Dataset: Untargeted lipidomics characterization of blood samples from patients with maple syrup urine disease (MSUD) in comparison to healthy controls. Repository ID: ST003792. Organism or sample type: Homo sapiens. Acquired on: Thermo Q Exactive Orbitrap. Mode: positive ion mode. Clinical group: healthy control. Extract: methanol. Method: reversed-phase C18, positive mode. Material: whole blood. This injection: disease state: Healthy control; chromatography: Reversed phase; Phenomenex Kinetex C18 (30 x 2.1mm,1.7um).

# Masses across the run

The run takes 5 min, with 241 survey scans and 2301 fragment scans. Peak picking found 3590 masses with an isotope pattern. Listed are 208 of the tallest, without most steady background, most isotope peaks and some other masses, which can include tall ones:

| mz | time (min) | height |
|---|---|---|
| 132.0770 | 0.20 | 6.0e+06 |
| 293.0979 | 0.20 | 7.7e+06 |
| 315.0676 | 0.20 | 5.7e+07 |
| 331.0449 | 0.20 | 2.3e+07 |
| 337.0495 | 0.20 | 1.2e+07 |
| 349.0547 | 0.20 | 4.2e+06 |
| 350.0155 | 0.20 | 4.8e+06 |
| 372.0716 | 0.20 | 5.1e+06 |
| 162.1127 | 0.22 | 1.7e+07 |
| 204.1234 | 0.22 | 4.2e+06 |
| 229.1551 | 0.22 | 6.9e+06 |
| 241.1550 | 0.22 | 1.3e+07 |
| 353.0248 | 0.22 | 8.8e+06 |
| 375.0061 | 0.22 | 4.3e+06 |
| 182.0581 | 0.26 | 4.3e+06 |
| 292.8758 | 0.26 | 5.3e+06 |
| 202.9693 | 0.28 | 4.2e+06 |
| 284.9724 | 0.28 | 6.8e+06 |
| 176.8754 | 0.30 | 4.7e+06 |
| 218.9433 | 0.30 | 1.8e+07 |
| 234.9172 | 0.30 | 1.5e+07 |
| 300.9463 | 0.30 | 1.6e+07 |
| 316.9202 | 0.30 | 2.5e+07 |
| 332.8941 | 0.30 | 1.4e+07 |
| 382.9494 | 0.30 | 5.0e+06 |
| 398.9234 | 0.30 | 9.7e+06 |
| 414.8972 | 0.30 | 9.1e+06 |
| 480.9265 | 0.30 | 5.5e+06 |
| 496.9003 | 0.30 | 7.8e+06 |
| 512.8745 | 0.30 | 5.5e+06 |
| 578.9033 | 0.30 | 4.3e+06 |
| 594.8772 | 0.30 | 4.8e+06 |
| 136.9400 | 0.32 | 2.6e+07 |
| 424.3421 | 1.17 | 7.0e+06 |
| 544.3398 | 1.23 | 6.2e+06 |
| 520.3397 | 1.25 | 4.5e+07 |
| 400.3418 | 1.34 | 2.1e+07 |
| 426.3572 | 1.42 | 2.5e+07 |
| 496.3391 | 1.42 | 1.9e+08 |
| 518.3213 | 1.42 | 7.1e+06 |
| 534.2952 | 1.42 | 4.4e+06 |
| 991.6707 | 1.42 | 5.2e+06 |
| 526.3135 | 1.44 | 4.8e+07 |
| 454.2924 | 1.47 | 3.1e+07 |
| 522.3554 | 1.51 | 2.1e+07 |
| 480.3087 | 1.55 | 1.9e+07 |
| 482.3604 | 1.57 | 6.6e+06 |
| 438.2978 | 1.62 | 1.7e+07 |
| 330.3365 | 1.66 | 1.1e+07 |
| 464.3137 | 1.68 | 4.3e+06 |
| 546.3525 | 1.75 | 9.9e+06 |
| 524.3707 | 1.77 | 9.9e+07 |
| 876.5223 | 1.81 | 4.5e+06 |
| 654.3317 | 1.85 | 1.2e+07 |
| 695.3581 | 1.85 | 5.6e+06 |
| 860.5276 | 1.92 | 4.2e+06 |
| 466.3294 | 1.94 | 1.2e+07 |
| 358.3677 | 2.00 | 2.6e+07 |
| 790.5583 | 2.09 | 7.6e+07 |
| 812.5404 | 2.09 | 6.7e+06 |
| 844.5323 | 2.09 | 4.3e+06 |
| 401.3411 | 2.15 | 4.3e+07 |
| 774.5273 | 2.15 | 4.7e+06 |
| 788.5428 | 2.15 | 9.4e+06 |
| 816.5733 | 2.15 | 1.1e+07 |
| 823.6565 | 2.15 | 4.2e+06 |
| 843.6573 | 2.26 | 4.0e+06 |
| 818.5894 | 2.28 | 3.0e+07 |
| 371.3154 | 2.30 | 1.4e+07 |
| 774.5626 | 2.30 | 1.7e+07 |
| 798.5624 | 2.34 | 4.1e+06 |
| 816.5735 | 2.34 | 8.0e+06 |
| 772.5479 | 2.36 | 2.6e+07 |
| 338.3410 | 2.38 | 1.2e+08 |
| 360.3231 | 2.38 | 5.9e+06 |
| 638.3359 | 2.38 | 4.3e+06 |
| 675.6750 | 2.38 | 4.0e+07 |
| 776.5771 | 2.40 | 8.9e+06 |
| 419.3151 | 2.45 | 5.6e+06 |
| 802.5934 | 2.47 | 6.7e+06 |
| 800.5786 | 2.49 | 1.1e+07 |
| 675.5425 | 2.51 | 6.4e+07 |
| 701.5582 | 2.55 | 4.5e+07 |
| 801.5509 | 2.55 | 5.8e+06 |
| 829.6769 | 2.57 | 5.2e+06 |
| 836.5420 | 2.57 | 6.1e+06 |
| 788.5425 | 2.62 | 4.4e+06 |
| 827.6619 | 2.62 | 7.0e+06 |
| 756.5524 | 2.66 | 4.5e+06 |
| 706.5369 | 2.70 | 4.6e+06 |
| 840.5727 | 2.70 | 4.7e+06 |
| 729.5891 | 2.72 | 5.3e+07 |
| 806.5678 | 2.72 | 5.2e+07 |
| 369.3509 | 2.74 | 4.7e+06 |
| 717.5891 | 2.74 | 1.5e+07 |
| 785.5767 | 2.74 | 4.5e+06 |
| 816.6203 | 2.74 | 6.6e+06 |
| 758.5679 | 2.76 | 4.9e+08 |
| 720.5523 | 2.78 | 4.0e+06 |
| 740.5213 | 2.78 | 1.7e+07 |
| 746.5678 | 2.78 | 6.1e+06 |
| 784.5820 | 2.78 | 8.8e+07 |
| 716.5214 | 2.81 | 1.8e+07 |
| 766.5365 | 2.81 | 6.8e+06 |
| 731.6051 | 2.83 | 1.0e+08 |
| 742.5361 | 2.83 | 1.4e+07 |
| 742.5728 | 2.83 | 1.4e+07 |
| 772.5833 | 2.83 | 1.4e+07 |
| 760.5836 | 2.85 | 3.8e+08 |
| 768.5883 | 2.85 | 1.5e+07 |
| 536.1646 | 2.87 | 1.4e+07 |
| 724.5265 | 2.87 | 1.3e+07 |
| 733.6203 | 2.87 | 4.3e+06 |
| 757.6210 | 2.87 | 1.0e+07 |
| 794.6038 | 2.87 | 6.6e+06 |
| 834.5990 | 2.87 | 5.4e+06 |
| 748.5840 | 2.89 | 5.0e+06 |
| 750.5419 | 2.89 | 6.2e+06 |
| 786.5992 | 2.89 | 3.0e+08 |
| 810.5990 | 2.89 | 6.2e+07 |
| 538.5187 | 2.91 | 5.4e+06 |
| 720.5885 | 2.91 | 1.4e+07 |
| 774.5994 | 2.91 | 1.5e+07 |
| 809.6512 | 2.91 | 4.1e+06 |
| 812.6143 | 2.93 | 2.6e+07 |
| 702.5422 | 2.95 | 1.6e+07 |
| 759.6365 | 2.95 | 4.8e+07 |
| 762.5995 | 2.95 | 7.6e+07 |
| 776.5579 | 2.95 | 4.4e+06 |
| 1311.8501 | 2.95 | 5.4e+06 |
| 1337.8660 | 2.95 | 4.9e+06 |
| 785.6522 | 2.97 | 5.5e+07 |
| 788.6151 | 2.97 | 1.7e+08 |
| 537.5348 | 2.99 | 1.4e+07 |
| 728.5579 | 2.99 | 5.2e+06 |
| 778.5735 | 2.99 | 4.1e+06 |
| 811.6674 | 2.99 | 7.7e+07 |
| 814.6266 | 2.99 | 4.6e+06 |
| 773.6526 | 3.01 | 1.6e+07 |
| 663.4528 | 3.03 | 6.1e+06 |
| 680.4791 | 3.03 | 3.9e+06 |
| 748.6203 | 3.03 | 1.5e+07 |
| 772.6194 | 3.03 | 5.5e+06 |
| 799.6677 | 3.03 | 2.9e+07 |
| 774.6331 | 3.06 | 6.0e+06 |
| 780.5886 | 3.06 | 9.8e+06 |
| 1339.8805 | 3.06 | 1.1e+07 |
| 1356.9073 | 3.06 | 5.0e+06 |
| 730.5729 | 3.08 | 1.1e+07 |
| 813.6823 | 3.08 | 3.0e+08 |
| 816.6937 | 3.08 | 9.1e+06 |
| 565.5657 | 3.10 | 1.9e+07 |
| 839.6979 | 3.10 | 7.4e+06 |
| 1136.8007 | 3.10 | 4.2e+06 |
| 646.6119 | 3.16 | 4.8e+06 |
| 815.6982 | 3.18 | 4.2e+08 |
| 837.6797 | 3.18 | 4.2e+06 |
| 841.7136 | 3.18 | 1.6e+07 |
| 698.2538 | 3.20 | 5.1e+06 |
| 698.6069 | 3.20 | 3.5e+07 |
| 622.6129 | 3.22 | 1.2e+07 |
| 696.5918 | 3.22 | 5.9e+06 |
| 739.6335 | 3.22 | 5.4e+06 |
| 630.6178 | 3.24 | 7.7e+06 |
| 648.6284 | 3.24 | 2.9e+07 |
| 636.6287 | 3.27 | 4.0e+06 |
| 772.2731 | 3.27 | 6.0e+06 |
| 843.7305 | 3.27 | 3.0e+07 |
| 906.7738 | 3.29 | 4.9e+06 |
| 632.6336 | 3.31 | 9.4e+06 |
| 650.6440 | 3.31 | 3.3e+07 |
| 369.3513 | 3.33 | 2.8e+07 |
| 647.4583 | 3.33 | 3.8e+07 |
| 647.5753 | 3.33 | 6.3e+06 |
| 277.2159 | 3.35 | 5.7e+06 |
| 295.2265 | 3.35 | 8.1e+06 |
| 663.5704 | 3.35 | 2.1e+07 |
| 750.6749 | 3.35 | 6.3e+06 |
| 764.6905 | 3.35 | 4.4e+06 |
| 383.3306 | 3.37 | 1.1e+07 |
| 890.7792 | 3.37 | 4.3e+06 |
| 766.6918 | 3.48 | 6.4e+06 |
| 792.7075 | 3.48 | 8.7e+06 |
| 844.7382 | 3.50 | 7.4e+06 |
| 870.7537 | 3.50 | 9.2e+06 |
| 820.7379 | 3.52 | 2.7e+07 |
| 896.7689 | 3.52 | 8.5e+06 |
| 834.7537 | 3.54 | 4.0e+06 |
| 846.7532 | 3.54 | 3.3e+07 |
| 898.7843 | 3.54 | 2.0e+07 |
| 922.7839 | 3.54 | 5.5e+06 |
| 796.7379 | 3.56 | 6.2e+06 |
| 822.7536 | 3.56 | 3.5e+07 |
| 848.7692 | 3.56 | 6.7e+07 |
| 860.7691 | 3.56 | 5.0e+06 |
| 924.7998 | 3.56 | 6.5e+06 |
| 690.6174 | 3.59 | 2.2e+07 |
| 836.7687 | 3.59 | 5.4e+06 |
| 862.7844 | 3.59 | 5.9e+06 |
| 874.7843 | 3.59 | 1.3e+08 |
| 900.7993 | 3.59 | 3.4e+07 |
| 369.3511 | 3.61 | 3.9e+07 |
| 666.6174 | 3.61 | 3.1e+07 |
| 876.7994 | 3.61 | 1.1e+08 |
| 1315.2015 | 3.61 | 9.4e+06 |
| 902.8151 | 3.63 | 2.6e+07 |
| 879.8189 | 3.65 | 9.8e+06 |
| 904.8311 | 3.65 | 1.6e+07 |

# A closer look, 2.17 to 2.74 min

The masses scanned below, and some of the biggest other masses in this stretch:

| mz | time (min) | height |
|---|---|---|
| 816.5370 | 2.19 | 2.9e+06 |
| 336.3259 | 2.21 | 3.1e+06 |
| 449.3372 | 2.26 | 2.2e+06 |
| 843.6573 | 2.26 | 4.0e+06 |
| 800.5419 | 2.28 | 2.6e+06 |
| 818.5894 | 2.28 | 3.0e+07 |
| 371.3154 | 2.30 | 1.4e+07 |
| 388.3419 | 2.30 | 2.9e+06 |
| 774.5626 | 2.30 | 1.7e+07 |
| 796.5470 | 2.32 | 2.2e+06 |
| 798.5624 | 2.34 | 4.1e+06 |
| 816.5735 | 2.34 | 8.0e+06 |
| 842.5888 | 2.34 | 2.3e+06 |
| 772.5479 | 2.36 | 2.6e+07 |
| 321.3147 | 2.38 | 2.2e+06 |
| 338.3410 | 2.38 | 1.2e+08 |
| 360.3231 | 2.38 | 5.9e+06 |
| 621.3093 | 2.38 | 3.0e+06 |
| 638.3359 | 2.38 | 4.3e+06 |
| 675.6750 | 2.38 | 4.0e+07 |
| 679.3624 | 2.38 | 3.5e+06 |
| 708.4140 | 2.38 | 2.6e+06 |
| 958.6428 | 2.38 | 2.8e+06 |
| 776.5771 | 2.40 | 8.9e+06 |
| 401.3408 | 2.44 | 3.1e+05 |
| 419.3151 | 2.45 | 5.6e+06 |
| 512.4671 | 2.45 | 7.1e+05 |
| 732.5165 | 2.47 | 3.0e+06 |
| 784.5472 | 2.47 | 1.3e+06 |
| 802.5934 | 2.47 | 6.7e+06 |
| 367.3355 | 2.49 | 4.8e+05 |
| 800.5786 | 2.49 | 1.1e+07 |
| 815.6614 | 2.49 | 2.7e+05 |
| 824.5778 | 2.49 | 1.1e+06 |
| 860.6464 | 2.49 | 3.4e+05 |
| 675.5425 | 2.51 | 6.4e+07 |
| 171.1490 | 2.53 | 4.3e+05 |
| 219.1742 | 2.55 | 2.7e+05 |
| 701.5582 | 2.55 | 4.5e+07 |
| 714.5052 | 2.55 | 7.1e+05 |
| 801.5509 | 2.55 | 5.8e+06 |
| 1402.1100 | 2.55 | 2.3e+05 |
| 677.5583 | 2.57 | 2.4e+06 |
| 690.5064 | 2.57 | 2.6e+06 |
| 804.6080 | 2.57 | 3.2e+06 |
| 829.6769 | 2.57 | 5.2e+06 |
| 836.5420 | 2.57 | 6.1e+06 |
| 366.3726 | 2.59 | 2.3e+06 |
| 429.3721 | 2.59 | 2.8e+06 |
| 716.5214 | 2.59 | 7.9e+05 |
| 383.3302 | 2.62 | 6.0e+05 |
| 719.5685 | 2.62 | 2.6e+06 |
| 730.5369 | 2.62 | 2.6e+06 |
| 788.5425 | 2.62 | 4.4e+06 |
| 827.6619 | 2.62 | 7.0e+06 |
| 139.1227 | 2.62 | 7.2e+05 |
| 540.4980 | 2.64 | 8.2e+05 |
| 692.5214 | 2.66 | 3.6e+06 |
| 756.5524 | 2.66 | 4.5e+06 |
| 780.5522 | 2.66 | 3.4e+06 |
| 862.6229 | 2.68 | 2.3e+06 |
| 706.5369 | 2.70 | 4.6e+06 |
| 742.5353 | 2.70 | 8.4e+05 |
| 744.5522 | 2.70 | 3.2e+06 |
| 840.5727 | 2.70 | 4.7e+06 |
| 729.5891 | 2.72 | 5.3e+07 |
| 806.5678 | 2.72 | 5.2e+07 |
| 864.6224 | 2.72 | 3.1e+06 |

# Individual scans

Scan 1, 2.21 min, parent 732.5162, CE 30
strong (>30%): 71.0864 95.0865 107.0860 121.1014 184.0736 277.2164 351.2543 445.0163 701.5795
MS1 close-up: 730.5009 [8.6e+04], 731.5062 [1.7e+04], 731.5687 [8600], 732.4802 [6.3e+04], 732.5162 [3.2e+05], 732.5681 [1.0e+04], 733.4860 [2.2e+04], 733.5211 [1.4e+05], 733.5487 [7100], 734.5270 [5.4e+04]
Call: Tentative composition C39H75NO9P+.
Peaks:
71.0864 C5H11+
95.0865 C7H11+
107.0860 C8H11+
121.1014 C9H13+
184.0736 C5H15NO4P+
277.2164 C18H29O2+
351.2543 C21H35O4+

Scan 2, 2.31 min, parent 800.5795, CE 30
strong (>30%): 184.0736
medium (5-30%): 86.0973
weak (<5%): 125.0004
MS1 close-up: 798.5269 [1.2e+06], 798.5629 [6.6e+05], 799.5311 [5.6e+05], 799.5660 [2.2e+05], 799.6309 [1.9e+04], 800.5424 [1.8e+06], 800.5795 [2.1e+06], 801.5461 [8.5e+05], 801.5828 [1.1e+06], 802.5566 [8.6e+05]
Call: Tentative composition C44H83NO9P+. Class: Glycerophospholipids.
Peaks:
86.0973 C5H12N+
184.0736 C5H15NO4P+

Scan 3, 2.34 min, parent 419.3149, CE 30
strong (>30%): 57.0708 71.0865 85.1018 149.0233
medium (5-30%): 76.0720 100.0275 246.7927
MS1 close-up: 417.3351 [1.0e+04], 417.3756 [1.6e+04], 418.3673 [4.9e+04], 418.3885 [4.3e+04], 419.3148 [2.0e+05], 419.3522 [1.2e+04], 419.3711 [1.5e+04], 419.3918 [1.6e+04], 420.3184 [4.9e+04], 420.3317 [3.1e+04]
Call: Low-mass fragments fit 85.1018 C6H13+, 71.0865 C5H11+, 57.0708 C4H9+. No confident formula. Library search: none.

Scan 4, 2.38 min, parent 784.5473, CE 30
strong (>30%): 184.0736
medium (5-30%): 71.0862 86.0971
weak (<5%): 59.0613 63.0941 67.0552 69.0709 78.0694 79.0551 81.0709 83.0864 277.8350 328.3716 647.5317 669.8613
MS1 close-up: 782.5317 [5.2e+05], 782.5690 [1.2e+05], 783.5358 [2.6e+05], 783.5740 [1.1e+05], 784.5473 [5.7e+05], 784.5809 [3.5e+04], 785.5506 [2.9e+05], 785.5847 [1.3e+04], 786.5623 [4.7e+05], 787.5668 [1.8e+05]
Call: Tentative composition C43H79NO9P+.
Peaks:
67.0552 C5H7+
71.0862 C5H11+
81.0709 C6H9+
86.0971 C5H12N+
184.0736 C5H15NO4P+

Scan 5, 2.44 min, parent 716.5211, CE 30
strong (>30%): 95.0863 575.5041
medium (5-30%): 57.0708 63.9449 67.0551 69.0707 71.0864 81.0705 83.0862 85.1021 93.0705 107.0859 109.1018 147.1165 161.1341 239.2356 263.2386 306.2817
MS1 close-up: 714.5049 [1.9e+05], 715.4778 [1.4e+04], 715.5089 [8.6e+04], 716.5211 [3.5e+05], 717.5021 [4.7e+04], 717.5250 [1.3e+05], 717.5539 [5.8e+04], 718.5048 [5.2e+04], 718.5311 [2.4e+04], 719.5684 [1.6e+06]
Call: phosphatidylethanolamine; PE 34:2; C39H74NO8P; [M+H]+.
Peaks:
57.0708 C4H9+
67.0551 C5H7+
69.0707 C5H9+
71.0864 C5H11+
81.0705 C6H9+
83.0862 C6H11+
85.1021 C6H13+
93.0705 C7H9+
95.0863 C7H11+
107.0859 C8H11+
109.1018 C8H13+
161.1341 C12H17+
263.2386 C18H31O+
306.2817 C20H36NO+
575.5041 C37H67O4+ (C2H8NO4P lost)

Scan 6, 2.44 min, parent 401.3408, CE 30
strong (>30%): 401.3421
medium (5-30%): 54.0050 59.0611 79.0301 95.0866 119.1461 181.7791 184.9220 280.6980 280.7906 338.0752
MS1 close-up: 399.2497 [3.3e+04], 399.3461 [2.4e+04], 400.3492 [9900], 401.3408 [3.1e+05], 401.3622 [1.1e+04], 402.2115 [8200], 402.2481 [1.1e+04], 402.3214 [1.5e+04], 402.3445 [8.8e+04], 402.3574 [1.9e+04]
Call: Tentative composition C27H45O2+.

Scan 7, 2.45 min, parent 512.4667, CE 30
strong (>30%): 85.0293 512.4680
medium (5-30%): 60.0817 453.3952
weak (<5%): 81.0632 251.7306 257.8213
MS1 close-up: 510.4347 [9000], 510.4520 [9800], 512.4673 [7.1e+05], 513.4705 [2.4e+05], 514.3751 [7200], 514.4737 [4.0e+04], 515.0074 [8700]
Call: [M+H]+ of CAR 24:0, C31H61NO4 (rule-based lipid annotation).
Peaks:
60.0817 C3H10N+
85.0293 C4H5O2+
453.3952 C28H53O4+ (C3H9N lost)
512.4680 precursor

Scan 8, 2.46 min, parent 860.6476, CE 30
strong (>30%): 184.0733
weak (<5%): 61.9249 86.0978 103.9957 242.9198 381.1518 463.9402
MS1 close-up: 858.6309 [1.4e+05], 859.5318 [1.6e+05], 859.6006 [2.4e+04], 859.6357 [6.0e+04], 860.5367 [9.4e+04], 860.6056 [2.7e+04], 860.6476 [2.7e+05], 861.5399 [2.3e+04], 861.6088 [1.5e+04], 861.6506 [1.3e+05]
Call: Composition C51H91NO7P+; not identified further. A better scan would help confirm this.
Peaks:
184.0733 C5H15NO4P+

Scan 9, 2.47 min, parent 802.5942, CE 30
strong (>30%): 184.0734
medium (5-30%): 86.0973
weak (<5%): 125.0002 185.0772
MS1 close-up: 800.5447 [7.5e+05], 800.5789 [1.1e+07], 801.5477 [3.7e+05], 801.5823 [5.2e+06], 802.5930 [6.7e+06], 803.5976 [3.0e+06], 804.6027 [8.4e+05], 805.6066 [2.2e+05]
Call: [M+H]+ of PC 36:2;O, C44H84NO9P.
Peaks:
86.0973 C5H12N+
184.0734 C5H15NO4P+

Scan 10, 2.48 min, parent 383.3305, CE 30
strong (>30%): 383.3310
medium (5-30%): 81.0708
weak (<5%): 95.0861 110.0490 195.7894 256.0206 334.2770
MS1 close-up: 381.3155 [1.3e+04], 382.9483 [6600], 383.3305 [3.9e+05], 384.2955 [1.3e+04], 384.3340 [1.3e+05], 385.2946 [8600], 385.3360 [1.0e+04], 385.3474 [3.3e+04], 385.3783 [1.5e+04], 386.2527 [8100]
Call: Tentative composition C27H43O+. Class: Steroids and steroid derivatives.
Possible structures for C27H42O [M+H]+ (probability):
3,5-cholestadien-7-one, CC(C)CCCC(C)C1CCC2C3C(=O)C=C4C=CCCC4(C)C3CCC12C, p=0.29
CC(C)CCCC(C)C1CCC2C3C(C=O)=C4C=CCCC4(C)C3CCC12C, p=0.13
CC(C)CCCC(C)C1CCC2C3CC=C4C(=O)C=CCC4(C)C3CCC12C, p=0.05
none of these, p=0.53
Peaks:
81.0708 C6H9+
95.0861 C7H11+
383.3310 precursor

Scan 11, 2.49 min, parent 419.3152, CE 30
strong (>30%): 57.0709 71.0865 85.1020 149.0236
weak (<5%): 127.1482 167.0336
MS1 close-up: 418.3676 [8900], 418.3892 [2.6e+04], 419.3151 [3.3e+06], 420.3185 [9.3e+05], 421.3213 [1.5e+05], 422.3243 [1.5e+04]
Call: Formula C26H42O4 ([M+H]+), rings plus double bonds: 6. No structure assigned.
Peaks:
57.0709 C4H9+
71.0865 C5H11+
85.1020 C6H13+
149.0236 C8H5O3+

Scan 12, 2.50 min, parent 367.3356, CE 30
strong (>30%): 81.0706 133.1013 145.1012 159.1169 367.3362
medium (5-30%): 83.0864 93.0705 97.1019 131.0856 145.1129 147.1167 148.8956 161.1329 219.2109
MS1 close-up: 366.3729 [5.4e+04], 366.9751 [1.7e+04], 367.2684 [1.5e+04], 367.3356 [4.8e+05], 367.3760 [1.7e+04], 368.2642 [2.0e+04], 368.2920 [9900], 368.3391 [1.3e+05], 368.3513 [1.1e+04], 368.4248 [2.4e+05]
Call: Composition C27H43+; not identified further. Class: Steroids and steroid derivatives. May be an in-source fragment.
Peaks:
81.0706 C6H9+
83.0864 C6H11+
93.0705 C7H9+
97.1019 C7H13+
131.0856 C10H11+
133.1013 C10H13+
145.1012 C11H13+
147.1167 C11H15+
159.1169 C12H15+
161.1329 C12H17+
219.2109 C16H27+ (C11H16 lost)
367.3362 precursor

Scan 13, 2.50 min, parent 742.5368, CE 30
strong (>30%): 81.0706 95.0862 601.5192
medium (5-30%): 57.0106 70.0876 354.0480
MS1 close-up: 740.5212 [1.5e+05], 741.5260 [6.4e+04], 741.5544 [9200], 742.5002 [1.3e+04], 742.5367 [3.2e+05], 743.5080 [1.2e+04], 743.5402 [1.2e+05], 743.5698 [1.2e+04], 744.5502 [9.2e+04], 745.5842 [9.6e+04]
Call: Level 3: PE 36:3 | C41H76NO8P | [M+H]+.
Peaks:
81.0706 C6H9+
95.0862 C7H11+

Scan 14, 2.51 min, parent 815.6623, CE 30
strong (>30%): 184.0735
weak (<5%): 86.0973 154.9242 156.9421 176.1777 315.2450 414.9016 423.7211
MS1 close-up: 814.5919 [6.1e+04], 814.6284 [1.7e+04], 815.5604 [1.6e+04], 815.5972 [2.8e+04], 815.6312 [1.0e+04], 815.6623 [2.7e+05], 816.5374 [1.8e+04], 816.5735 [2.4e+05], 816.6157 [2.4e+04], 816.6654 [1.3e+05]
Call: Probably PC O-38:3, C46H88NO7P, as [M+NH4]+.
Peaks:
184.0735 C5H15NO4P+

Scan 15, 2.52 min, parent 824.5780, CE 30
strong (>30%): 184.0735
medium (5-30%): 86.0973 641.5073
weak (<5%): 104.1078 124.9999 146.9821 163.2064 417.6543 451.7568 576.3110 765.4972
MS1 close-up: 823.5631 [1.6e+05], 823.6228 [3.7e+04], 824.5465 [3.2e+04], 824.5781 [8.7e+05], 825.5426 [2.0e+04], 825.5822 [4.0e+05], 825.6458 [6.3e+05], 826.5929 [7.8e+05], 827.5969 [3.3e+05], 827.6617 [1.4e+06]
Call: Appears at about the same time as scan 9, and the two masses fit one molecule, C44H84NO9P, as [M+H]+ there and [M+Na]+ here. The ion is then C44H84NNaO9P+.
Peaks:
86.0973 C5H12N+

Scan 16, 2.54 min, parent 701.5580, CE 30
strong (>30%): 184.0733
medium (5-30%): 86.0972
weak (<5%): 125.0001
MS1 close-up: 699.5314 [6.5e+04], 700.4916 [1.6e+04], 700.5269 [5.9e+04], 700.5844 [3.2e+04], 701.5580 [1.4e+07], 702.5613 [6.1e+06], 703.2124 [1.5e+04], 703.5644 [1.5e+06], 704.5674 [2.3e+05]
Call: SM 34:2;O2, C39H77N2O6P, [M+H]+; sphingomyelin by its class-specific fragments. Sum composition; the individual chains are not resolved.
Peaks:
86.0972 C5H12N+

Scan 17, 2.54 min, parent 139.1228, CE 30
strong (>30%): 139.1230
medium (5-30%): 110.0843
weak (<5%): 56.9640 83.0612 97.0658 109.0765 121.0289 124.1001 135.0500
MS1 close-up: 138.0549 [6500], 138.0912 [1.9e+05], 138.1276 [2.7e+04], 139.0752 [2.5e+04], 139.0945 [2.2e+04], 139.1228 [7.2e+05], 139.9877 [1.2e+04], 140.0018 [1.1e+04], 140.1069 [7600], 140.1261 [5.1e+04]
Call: Ion C8H15N2+, likely [M+H]+ of C8H14N2; structure open.
Peaks:
83.0612 C4H7N2+ (C4H8 lost)
109.0765 C6H9N2+ (C2H6 lost)
139.1230 precursor

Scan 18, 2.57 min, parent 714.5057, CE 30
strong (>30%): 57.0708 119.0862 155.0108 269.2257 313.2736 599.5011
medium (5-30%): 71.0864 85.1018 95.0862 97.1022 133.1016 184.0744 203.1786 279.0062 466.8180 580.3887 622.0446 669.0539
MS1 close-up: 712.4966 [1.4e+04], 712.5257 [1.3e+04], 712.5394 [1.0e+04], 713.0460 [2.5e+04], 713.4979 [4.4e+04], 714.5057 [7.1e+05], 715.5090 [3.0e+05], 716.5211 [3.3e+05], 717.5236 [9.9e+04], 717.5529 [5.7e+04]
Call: Tentative composition C39H73NO8P+.

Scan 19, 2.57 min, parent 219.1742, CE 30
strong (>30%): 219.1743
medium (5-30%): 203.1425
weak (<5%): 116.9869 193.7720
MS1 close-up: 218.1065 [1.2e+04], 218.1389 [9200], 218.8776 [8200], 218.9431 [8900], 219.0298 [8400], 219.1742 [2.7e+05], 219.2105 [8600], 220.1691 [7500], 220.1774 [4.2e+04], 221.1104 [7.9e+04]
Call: Tentative composition C15H23O+. A better scan would help confirm this.

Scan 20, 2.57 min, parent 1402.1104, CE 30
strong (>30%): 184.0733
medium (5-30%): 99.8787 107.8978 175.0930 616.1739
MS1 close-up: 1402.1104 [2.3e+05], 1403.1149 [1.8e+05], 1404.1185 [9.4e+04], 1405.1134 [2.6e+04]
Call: Appears at about the same time as scan 16, and the two masses fit one molecule, C39H77N2O6P, as [M+H]+ there and [2M+H]+ here. [2M+H]+ of SM 34:2;O2, C39H77N2O6P. This ion alone may not settle the call.

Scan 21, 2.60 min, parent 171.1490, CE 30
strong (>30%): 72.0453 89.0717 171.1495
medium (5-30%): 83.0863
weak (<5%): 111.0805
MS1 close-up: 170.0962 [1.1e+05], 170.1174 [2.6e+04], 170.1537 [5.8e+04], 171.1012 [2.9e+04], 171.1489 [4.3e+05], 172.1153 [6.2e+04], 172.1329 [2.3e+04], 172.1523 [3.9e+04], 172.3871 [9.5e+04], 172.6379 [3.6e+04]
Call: Ion C9H19N2O+, likely [M+H]+ of C9H18N2O; structure open.
Possible structures for C9H18N2O [M+H]+ (probability):
3-Cyclohexyl-1,1-dimethylurea, CN(C)C(=O)NC1CCCCC1, p=0.28
none of these, p=0.72
Peaks:
72.0453 C3H6NO+ (C6H13N lost)
83.0863 C6H11+ (C3H8N2O lost)
89.0717 C3H9N2O+ (C6H10 lost)
111.0805 C7H11O+ (C2H8N2 lost)
171.1495 precursor

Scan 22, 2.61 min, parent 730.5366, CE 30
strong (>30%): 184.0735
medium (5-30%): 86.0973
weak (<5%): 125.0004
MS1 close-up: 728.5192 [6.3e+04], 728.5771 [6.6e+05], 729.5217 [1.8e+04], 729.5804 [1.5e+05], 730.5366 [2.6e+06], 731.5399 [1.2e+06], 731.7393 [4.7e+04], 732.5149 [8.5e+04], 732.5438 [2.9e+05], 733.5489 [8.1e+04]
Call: Composition C40H77NO8P+; not identified further. Class: Glycerophospholipids.
Peaks:
86.0973 C5H12N+
184.0735 C5H15NO4P+

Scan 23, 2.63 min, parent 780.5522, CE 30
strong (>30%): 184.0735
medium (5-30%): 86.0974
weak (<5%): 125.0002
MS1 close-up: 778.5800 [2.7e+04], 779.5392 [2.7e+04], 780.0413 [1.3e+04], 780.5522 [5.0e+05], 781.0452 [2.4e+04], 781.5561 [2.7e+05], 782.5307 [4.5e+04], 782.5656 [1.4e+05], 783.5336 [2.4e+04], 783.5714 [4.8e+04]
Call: [M+H]+ of PC 36:5, C44H78NO8P (rule-based lipid annotation).
Peaks:
86.0974 C5H12N+
184.0735 C5H15NO4P+

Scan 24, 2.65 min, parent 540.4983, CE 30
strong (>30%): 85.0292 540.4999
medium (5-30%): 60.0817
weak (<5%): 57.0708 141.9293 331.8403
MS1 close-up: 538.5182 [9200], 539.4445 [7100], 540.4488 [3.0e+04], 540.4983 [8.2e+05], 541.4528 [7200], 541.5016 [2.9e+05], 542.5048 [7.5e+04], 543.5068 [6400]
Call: Composition C33H66NO4+; not identified further. Class: Fatty Acyls.
Peaks:
60.0817 C3H10N+
85.0292 C4H5O2+
540.4999 precursor

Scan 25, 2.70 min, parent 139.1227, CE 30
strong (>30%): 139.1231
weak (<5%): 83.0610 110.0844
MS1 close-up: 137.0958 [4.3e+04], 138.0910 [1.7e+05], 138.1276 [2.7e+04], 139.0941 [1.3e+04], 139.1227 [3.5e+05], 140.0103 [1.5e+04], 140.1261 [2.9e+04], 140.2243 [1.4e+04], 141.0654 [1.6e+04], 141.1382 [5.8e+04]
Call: Ion C8H15N2+, likely [M+H]+ of C8H14N2; structure open.
Peaks:
83.0610 C4H7N2+ (C4H8 lost)
139.1231 precursor

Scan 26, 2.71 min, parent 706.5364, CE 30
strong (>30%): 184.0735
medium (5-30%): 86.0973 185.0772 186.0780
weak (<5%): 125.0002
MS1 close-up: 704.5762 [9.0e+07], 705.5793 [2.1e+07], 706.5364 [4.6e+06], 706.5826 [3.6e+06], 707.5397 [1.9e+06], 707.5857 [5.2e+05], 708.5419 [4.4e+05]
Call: Fragments are those of a phosphatidylcholine. Mass fits PC 30:0, C38H76NO8P, as [M+H]+. Sum composition; the individual chains are not resolved.
Peaks:
86.0973 C5H12N+
184.0735 C5H15NO4P+

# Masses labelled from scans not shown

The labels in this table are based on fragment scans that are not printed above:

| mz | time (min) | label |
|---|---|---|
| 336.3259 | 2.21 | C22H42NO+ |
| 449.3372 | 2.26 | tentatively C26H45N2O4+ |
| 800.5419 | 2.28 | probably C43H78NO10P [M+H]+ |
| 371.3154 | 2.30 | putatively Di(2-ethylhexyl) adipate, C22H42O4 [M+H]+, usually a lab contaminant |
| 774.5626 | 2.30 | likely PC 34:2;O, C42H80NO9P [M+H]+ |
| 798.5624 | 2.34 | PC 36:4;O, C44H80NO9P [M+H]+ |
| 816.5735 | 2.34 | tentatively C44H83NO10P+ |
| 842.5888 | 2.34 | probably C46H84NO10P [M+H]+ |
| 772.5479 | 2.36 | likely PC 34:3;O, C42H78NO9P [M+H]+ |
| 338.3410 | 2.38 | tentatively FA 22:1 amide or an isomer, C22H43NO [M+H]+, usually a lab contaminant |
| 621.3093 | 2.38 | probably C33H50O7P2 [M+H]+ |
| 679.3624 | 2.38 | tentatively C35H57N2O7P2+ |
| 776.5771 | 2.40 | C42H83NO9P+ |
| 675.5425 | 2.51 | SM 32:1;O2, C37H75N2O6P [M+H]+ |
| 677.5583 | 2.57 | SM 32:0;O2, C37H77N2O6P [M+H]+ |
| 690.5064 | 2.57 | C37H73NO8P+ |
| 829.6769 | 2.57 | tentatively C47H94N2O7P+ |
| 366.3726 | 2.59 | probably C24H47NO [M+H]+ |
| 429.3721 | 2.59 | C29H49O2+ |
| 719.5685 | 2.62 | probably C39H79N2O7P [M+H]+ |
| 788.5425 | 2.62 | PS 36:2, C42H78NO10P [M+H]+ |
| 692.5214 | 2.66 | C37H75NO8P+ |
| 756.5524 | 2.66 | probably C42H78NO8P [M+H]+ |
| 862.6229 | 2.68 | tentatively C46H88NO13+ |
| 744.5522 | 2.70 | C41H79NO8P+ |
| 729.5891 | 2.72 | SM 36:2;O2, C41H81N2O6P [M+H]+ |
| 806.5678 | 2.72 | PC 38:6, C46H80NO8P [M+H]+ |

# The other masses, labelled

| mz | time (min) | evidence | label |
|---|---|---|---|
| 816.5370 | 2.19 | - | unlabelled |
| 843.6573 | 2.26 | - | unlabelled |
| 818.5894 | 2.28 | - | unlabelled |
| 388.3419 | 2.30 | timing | probably [M+NH4]+ of the molecule that gives 371.3154 (putatively Di(2-ethylhexyl) adipate), usually a lab contaminant |
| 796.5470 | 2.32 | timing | probably [M+Na]+ of the molecule that gives 774.5626 (likely PC 34:2;O) |
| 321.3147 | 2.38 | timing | probably [M+H-NH3]+ of the molecule that gives 338.3410 (tentatively FA 22:1 amide or an isomer), usually a lab contaminant |
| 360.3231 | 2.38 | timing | probably [M+Na]+ of the molecule that gives 338.3410 (tentatively FA 22:1 amide or an isomer), usually a lab contaminant |
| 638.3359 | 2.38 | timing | probably [M+NH4]+ of the molecule that gives 621.3093 (C33H50O7P2) |
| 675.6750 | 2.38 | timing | probably [2M+H]+ of the molecule that gives 338.3410 (tentatively FA 22:1 amide or an isomer), usually a lab contaminant |
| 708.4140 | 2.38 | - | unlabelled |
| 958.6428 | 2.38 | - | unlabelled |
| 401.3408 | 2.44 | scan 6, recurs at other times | tentatively C27H45O2+ (perhaps background, or a peak's tail) |
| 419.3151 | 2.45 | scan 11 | probably C26H42O4 [M+H]+ |
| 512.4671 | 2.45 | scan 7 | CAR 24:0, C31H61NO4 [M+H]+ |
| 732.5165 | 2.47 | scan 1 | tentatively C39H75NO9P+ |
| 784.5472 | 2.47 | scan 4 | tentatively C43H79NO9P+ |
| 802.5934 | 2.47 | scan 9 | PC 36:2;O, C44H84NO9P [M+H]+ |
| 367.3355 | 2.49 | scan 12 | C27H43+ |
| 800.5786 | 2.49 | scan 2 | tentatively C44H83NO9P+ |
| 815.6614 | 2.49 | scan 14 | likely PC O-38:3, C46H88NO7P [M+NH4]+ |
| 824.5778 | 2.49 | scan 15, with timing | probably [M+Na]+ of the molecule that gives 802.5934 (PC 36:2;O) |
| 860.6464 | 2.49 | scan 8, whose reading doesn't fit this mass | unlabelled |
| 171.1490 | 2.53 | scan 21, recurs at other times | probably C9H18N2O [M+H]+ (perhaps background, or a peak's tail) |
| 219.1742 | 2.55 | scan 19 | tentatively C15H23O+ |
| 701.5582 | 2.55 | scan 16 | SM 34:2;O2, C39H77N2O6P [M+H]+ |
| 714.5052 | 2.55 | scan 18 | tentatively C39H73NO8P+ |
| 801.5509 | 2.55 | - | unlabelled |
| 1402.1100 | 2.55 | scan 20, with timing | probably [2M+H]+ of the molecule that gives 701.5582 (SM 34:2;O2) |
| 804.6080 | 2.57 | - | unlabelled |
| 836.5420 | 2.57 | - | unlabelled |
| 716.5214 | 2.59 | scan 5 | PE 34:2, C39H74NO8P [M+H]+ |
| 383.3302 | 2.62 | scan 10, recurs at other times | tentatively C27H43O+ (perhaps background, or a peak's tail) |
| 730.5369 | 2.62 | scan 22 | C40H77NO8P+ |
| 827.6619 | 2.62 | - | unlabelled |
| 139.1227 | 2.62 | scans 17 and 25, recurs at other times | probably C8H14N2 [M+H]+ (perhaps background, or a peak's tail) |
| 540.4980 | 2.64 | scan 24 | C33H66NO4+ |
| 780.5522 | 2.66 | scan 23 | PC 36:5, C44H78NO8P [M+H]+ |
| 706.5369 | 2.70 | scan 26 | PC 30:0, C38H76NO8P [M+H]+ |
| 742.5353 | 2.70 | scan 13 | PE 36:3, C41H76NO8P [M+H]+ |
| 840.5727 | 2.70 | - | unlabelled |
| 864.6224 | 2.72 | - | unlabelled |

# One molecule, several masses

- At 2.30 min, 2 masses probably come from one molecule, likely PC 34:2;O (C42H80NO9P): 774.5626 [M+H]+ and 796.5470 [M+Na]+.
- At 2.30 min, 2 masses probably come from one molecule, putatively Di(2-ethylhexyl) adipate (C22H42O4), usually a lab contaminant: 371.3154 [M+H]+ and 388.3419 [M+NH4]+.
- At 2.38 min, 4 masses probably come from one molecule, tentatively FA 22:1 amide or an isomer (C22H43NO), usually a lab contaminant: 338.3410 [M+H]+, 360.3231 [M+Na]+, 675.6750 [2M+H]+ and 321.3147 [M+H-NH3]+.
- At 2.38 min, 2 masses probably come from one molecule, C33H50O7P2: 621.3093 [M+H]+ and 638.3359 [M+NH4]+.
- At 2.47 min, 2 masses probably come from one molecule, PC 36:2;O (C44H84NO9P): 802.5934 [M+H]+ and 824.5778 [M+Na]+.
- At 2.55 min, 2 masses probably come from one molecule, SM 34:2;O2 (C39H77N2O6P): 701.5582 [M+H]+ and 1402.1100 [2M+H]+.